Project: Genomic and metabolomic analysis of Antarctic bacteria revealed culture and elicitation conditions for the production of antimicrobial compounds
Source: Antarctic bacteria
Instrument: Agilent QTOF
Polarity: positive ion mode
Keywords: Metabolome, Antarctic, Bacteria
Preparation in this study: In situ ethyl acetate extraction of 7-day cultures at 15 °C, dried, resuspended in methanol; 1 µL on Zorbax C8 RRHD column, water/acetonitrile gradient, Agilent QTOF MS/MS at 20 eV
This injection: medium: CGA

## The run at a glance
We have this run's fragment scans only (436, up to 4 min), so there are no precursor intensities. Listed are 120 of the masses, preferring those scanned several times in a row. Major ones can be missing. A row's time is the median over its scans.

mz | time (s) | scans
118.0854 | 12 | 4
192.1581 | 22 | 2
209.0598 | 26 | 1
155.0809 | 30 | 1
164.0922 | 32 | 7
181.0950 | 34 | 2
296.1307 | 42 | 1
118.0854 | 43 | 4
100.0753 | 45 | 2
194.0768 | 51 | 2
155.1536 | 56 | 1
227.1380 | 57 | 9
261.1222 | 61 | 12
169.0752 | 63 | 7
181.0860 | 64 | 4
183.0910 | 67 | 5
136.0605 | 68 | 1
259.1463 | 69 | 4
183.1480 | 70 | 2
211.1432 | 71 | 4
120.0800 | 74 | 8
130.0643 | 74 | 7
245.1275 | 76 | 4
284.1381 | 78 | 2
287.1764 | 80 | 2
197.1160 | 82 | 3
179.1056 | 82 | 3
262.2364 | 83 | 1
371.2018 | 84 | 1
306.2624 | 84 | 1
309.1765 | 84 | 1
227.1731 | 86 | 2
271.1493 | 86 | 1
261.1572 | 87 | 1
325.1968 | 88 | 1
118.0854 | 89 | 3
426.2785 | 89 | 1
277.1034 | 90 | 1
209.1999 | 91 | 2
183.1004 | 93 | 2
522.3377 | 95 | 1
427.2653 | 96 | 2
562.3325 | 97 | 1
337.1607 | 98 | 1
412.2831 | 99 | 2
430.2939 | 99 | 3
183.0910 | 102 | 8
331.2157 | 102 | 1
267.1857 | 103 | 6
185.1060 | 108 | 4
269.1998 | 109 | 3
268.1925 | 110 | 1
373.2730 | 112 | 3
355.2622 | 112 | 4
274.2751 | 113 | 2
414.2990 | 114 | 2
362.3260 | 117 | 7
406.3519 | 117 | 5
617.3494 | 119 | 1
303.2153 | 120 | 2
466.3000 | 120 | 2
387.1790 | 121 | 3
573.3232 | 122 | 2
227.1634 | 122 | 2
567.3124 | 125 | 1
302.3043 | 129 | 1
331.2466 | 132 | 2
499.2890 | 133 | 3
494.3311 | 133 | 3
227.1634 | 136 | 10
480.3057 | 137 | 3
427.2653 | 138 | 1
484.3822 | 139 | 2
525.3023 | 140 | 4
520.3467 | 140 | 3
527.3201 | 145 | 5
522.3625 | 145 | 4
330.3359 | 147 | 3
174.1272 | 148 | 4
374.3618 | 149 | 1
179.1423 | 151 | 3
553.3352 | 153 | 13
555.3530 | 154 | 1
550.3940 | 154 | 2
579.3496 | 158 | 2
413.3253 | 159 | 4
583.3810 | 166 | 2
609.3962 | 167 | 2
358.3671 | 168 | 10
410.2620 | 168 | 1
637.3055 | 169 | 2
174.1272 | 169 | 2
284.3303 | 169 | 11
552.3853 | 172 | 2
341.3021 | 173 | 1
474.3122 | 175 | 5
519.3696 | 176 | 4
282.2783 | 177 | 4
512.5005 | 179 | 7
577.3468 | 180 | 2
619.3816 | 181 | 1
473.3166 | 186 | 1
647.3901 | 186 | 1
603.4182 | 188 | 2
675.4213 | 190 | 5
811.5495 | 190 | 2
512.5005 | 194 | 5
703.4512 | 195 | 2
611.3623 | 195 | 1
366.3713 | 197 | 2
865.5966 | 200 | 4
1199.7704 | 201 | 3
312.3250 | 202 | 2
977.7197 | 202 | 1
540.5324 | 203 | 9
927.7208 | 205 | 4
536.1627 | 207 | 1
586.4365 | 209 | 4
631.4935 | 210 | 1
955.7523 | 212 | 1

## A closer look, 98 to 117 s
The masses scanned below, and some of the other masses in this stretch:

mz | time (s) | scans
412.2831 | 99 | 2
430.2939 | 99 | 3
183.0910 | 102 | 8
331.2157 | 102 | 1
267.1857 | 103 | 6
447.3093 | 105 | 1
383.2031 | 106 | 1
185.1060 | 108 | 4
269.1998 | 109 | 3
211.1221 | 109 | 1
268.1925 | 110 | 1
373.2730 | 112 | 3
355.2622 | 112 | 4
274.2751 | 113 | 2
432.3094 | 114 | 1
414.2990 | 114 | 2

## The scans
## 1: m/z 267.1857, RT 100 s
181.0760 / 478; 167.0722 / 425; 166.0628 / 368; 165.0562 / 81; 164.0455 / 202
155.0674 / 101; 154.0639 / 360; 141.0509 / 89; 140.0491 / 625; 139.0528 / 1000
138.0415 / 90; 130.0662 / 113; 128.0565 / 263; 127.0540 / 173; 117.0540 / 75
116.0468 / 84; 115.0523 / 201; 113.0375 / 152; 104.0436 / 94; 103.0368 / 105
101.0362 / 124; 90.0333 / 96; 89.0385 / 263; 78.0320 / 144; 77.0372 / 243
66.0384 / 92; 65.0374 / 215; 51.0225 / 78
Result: Reads as calcium adduct ion (CaC14H29NO+).

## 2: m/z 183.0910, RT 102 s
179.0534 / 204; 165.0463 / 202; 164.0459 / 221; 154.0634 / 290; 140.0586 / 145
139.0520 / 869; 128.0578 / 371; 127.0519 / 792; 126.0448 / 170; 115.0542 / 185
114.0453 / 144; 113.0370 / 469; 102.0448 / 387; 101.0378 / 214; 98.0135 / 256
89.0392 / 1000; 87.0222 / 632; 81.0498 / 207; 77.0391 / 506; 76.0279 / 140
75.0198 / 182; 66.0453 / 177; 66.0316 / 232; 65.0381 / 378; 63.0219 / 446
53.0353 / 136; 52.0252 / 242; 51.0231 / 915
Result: Ion C12H11N2+, likely [M+H]+ of C12H10N2; structure open. A better scan would help confirm this.
Assigned peaks: m/z 51.0231 C4H3+ loss of C8H8N2; m/z 63.0219 C5H3+ loss of C7H8N2; m/z 65.0381 C5H5+ loss of C7H6N2; m/z 77.0391 C6H5+ loss of C6H6N2; m/z 89.0392 C7H5+ loss of C5H6N2; m/z 101.0378 C8H5+ loss of C4H6N2; m/z 113.0370 C9H5+ loss of C3H6N2; m/z 115.0542 C9H7+ loss of C3H4N2; m/z 154.0634 C11H8N+ loss of CH3N
Structure candidates for C12H10N2 [M+H]+, most likely first: 5,10-dihydrophenazine, c1ccc2c(c1)Nc1ccccc1N2, p=0.07; 9H-carbazol-3-amine, Nc1ccc2[nH]c3ccccc3c2c1, p=0.05; none of these, p=0.88

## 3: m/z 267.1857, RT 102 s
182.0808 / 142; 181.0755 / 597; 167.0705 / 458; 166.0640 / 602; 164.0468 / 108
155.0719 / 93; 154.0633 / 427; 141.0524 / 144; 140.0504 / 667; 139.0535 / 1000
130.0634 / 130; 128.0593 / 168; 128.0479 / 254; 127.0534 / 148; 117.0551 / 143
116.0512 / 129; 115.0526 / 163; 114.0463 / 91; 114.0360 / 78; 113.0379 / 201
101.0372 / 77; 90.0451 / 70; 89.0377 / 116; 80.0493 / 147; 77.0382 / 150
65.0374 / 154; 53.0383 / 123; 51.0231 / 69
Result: Reads as calcium adduct ion (CaC14H29NO+).

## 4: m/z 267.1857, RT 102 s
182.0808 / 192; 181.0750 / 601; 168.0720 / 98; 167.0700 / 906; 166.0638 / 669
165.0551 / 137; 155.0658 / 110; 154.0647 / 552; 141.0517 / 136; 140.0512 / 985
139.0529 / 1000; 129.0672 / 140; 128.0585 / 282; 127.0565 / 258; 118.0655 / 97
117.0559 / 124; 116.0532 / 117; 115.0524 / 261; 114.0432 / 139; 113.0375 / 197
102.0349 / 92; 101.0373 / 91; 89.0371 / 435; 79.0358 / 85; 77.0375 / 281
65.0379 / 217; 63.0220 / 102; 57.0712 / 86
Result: Reads as calcium adduct ion (CaC14H29NO+).

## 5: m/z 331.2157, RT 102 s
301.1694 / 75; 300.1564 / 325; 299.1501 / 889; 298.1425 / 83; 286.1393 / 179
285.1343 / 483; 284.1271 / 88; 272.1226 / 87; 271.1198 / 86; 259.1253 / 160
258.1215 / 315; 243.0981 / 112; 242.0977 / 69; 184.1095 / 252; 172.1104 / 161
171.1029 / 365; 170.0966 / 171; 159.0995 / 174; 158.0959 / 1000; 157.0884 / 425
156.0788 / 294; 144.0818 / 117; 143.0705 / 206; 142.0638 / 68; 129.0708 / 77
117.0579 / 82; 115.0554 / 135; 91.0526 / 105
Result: [M]+ of C23H27N2; best candidate, uncertain: CN1C(=CC2=[N+](C)c3ccccc3C2(C)C)C(C)(C)c2ccccc21. Much of the strong signal is not assigned to this ion.

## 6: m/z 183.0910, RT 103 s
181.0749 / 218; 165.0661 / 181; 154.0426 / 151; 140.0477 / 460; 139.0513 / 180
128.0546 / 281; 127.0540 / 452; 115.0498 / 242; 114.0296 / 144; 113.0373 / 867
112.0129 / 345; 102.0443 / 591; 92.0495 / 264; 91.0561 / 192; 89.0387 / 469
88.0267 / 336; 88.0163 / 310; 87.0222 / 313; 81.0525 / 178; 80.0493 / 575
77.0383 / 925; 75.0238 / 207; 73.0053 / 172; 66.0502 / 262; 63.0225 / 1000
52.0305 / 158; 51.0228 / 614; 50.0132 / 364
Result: Ion C12H11N2+, likely [M+H]+ of C12H10N2; structure open. A better scan would help confirm this.
Assigned peaks: m/z 51.0228 C4H3+ loss of C8H8N2; m/z 63.0225 C5H3+ loss of C7H8N2; m/z 77.0383 C6H5+ loss of C6H6N2; m/z 80.0493 C5H6N+ loss of C7H5N; m/z 89.0387 C7H5+ loss of C5H6N2; m/z 92.0495 C6H6N+ loss of C6H5N; m/z 113.0373 C9H5+ loss of C3H6N2; m/z 127.0540 C10H7+ loss of C2H4N2; m/z 140.0477 C10H6N+ loss of C2H5N
Structure candidates for C12H10N2 [M+H]+, most likely first: 5,10-dihydrophenazine, c1ccc2c(c1)Nc1ccccc1N2, p=0.07; 9H-carbazol-3-amine, Nc1ccc2[nH]c3ccccc3c2c1, p=0.05; none of these, p=0.88

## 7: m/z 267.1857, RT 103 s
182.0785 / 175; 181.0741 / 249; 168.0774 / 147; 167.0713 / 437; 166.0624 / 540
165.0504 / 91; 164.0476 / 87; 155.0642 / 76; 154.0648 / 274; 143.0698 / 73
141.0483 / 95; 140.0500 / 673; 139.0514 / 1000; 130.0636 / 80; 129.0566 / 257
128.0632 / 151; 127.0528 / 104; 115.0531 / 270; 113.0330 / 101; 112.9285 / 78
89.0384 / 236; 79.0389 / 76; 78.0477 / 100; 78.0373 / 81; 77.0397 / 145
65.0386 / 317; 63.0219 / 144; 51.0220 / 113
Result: Reads as calcium adduct ion (CaC14H29NO+).

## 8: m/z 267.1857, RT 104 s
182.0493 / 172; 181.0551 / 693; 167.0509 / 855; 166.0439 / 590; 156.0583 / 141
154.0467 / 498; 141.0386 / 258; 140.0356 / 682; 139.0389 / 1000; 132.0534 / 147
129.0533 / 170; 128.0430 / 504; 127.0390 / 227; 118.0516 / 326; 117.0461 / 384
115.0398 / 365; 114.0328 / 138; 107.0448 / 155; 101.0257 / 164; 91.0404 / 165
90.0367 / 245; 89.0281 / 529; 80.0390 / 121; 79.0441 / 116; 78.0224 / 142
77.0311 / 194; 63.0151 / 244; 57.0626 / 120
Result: Tentative composition C18H23N2+. A better scan would help confirm this. Much of the strong signal is not assigned to this ion.

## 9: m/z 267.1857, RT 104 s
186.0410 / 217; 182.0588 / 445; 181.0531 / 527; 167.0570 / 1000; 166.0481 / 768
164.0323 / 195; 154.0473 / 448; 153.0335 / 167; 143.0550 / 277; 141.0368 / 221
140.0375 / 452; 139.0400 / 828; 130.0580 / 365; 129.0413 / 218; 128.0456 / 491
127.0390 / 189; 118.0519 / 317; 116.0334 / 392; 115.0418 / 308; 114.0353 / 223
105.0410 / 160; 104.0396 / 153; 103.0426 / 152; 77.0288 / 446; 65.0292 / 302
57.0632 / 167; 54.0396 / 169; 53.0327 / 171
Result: Tentative composition C18H23N2+. A better scan would help confirm this. Much of the strong signal is not assigned to this ion.

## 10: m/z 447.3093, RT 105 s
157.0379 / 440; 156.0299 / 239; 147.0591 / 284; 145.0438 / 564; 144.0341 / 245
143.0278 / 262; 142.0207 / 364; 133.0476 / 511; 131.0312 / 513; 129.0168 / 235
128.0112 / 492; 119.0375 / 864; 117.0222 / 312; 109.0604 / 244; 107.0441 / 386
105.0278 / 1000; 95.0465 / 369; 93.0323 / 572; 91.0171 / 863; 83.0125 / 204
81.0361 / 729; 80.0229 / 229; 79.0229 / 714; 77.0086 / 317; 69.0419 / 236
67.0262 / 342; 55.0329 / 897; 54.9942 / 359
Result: Composition C27H43O5+; not identified further. A better scan would help confirm this. Much of the strong signal is not assigned to this ion.

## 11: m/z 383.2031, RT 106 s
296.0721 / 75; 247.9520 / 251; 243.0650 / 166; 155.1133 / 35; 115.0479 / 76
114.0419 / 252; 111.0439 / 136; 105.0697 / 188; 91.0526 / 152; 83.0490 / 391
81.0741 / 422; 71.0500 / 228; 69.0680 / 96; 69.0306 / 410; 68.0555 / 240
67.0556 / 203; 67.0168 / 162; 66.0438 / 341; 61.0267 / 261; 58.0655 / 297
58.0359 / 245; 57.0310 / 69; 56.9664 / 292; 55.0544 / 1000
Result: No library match. No formula scored well. Fragments with one fitting formula: 105.0697 C8H9+, 67.0556 C5H7+, 61.0267 C2H5O2+, 58.0655 C3H8N+, 55.0544 C4H7+.

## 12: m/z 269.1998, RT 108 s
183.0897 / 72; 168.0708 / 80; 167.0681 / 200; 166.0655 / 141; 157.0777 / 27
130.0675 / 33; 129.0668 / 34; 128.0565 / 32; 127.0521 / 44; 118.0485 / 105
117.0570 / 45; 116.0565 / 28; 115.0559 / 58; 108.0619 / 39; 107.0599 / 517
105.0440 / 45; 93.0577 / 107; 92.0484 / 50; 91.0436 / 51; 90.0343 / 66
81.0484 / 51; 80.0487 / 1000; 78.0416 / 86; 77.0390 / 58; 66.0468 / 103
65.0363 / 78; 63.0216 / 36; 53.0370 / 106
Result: Likely 6PPD, CC(C)CC(C)Nc1ccc(Nc2ccccc2)cc1 (C18H24N2, [M+H]+). Likely class: Organonitrogen compounds.
Assigned peaks: m/z 53.0370 C4H5+; m/z 77.0390 C6H5+ phenyl; m/z 80.0487 C5H6N+ loss of C13H19N; m/z 90.0343 C6H4N+ loss of C12H21N; m/z 92.0484 C6H6N+ loss of C12H19N; m/z 105.0440 C6H5N2+ loss of C12H20; m/z 107.0599 C6H7N2+ loss of C12H18; m/z 183.0897 C12H11N2+ loss of C6H14
Structure candidates for C18H24N2 [M+H]+, most likely first: 6PPD, CC(C)CC(C)Nc1ccc(Nc2ccccc2)cc1, p=0.88; 4-N-hexan-2-yl-1-N-phenylbenzene-1,4-diamine, CCCCC(C)Nc1ccc(Nc2ccccc2)cc1, p=0.04; none of these, p=0.08

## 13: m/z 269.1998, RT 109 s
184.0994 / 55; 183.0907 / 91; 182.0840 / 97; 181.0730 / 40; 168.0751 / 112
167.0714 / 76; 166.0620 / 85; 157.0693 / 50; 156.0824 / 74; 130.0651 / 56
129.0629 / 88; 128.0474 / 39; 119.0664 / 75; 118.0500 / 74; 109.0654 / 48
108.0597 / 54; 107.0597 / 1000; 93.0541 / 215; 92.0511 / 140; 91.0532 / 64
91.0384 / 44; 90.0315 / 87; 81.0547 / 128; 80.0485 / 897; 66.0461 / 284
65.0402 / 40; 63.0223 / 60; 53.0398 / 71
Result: Likely 6PPD, CC(C)CC(C)Nc1ccc(Nc2ccccc2)cc1 (C18H24N2, [M+H]+). Likely class: Organonitrogen compounds.
Assigned peaks: m/z 53.0398 C4H5+; m/z 63.0223 C5H3+; m/z 80.0485 C5H6N+ loss of C13H19N; m/z 91.0532 C7H7+ loss of C11H18N2; m/z 107.0597 C6H7N2+ loss of C12H18; m/z 130.0651 C9H8N+ loss of C9H17N; m/z 183.0907 C12H11N2+ loss of C6H14
Structure candidates for C18H24N2 [M+H]+, most likely first: 6PPD, CC(C)CC(C)Nc1ccc(Nc2ccccc2)cc1, p=0.88; 4-N-hexan-2-yl-1-N-phenylbenzene-1,4-diamine, CCCCC(C)Nc1ccc(Nc2ccccc2)cc1, p=0.04; none of these, p=0.08

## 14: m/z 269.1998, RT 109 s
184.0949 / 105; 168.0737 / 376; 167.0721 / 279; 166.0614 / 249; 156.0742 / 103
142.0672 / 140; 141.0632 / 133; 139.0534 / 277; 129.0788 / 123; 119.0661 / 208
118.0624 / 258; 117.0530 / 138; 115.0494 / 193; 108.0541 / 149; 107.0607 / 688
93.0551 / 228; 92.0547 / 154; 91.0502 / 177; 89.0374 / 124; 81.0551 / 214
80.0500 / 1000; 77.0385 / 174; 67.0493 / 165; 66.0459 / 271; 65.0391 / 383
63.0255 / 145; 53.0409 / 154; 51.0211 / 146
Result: Ion C18H25N2+, likely [M+H]+ of C18H24N2; structure open. Much of the strong signal is not assigned to this ion.

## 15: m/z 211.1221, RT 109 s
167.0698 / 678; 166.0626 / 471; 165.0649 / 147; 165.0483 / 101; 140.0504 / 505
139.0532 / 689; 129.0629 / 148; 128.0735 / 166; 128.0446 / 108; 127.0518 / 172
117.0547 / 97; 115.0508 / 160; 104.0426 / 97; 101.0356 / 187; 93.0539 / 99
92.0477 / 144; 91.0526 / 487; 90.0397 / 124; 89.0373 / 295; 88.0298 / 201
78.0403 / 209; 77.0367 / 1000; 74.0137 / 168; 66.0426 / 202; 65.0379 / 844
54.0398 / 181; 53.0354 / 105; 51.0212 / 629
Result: Ion C14H15N2+, likely [M+H]+ of C14H14N2; structure open. Much of the strong signal is not assigned to this ion.

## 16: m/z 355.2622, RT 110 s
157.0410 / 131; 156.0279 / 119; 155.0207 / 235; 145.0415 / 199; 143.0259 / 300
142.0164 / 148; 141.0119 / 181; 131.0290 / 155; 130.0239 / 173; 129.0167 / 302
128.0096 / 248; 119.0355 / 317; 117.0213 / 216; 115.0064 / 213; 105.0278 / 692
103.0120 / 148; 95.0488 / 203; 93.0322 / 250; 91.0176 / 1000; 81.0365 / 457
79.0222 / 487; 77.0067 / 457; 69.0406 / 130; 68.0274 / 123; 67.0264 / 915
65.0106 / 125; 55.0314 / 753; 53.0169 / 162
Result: Tentative composition C24H35O2+. Another ion of the same compound would help confirm this. Much of the strong signal is not assigned to this ion.

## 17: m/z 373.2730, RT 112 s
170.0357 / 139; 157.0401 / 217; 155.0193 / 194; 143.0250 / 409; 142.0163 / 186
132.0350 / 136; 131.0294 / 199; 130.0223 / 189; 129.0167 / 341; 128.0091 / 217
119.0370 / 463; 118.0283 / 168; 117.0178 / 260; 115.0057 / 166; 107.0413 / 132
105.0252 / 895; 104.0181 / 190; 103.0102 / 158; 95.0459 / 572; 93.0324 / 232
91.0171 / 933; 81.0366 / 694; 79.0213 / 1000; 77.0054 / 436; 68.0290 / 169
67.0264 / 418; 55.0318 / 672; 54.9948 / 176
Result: Composition C24H37O3+; not identified further. A better scan would help confirm this. Much of the strong signal is not assigned to this ion.

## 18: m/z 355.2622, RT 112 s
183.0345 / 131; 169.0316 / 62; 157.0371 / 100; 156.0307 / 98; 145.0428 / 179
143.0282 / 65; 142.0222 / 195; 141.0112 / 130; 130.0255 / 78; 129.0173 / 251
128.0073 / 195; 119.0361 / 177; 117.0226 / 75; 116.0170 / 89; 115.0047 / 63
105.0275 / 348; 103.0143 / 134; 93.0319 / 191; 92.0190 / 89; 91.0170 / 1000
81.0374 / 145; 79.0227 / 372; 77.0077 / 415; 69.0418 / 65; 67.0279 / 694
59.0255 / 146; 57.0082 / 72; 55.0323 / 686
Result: Tentative composition C24H35O2+. Another ion of the same compound would help confirm this. Much of the strong signal is not assigned to this ion.

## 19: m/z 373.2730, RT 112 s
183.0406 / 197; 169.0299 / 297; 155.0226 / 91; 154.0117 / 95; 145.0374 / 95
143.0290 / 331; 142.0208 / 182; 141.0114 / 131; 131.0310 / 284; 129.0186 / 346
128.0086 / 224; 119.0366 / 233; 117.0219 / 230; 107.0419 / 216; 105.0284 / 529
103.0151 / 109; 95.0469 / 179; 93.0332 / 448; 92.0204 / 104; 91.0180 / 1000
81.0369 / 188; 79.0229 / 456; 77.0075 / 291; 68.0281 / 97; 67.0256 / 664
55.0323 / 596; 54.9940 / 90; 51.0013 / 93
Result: Composition C24H37O3+; not identified further. A better scan would help confirm this. Much of the strong signal is not assigned to this ion.

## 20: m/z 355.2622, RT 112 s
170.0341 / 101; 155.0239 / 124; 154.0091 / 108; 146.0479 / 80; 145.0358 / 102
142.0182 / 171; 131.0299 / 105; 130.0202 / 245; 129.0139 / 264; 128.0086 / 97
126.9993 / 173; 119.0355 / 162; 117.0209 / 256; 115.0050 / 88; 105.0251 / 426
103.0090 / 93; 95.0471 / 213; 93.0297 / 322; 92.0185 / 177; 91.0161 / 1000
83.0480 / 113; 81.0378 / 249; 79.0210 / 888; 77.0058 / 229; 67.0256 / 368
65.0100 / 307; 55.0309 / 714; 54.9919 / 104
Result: Tentative composition C24H35O2+. Another ion of the same compound would help confirm this. Much of the strong signal is not assigned to this ion.

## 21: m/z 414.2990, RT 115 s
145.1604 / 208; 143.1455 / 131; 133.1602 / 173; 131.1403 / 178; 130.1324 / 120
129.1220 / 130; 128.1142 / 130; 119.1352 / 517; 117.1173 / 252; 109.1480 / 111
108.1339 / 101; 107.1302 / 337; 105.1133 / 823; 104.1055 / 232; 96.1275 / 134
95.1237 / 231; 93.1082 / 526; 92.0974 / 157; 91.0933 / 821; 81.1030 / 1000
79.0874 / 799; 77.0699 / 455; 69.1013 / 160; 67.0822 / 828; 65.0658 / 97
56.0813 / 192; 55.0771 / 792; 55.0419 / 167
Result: Composition C26H40NO3+; not identified further. A better scan would help confirm this. Much of the strong signal is not assigned to this ion.

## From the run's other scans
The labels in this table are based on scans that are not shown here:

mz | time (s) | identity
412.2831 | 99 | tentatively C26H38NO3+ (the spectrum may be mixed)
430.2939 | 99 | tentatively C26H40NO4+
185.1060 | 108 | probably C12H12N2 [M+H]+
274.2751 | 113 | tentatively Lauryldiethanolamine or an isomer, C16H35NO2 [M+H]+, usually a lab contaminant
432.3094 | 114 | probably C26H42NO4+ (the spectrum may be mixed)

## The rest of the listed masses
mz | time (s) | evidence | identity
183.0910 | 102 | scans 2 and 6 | probably C12H10N2 [M+H]+
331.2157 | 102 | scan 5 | tentatively CN1C(=CC2=[N+](C)c3ccccc3C2(C)C)C(C)(C)c2ccccc21, C23H27N2 [M]+ (the spectrum may be mixed), usually a lab contaminant
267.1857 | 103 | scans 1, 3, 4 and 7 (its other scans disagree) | probably a calcium adduct ion
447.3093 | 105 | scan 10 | probably C27H43O5+ (the spectrum may be mixed)
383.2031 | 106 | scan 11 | unknown
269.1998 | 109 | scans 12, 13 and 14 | likely 6PPD, C18H24N2 [M+H]+, usually a lab contaminant
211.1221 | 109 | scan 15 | probably C14H14N2 [M+H]+ (the spectrum may be mixed)
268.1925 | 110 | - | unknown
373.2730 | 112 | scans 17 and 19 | probably C24H37O3+ (the spectrum may be mixed)
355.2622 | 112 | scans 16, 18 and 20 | tentatively C24H35O2+ (the spectrum may be mixed)
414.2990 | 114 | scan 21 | probably C26H40NO3+ (the spectrum may be mixed)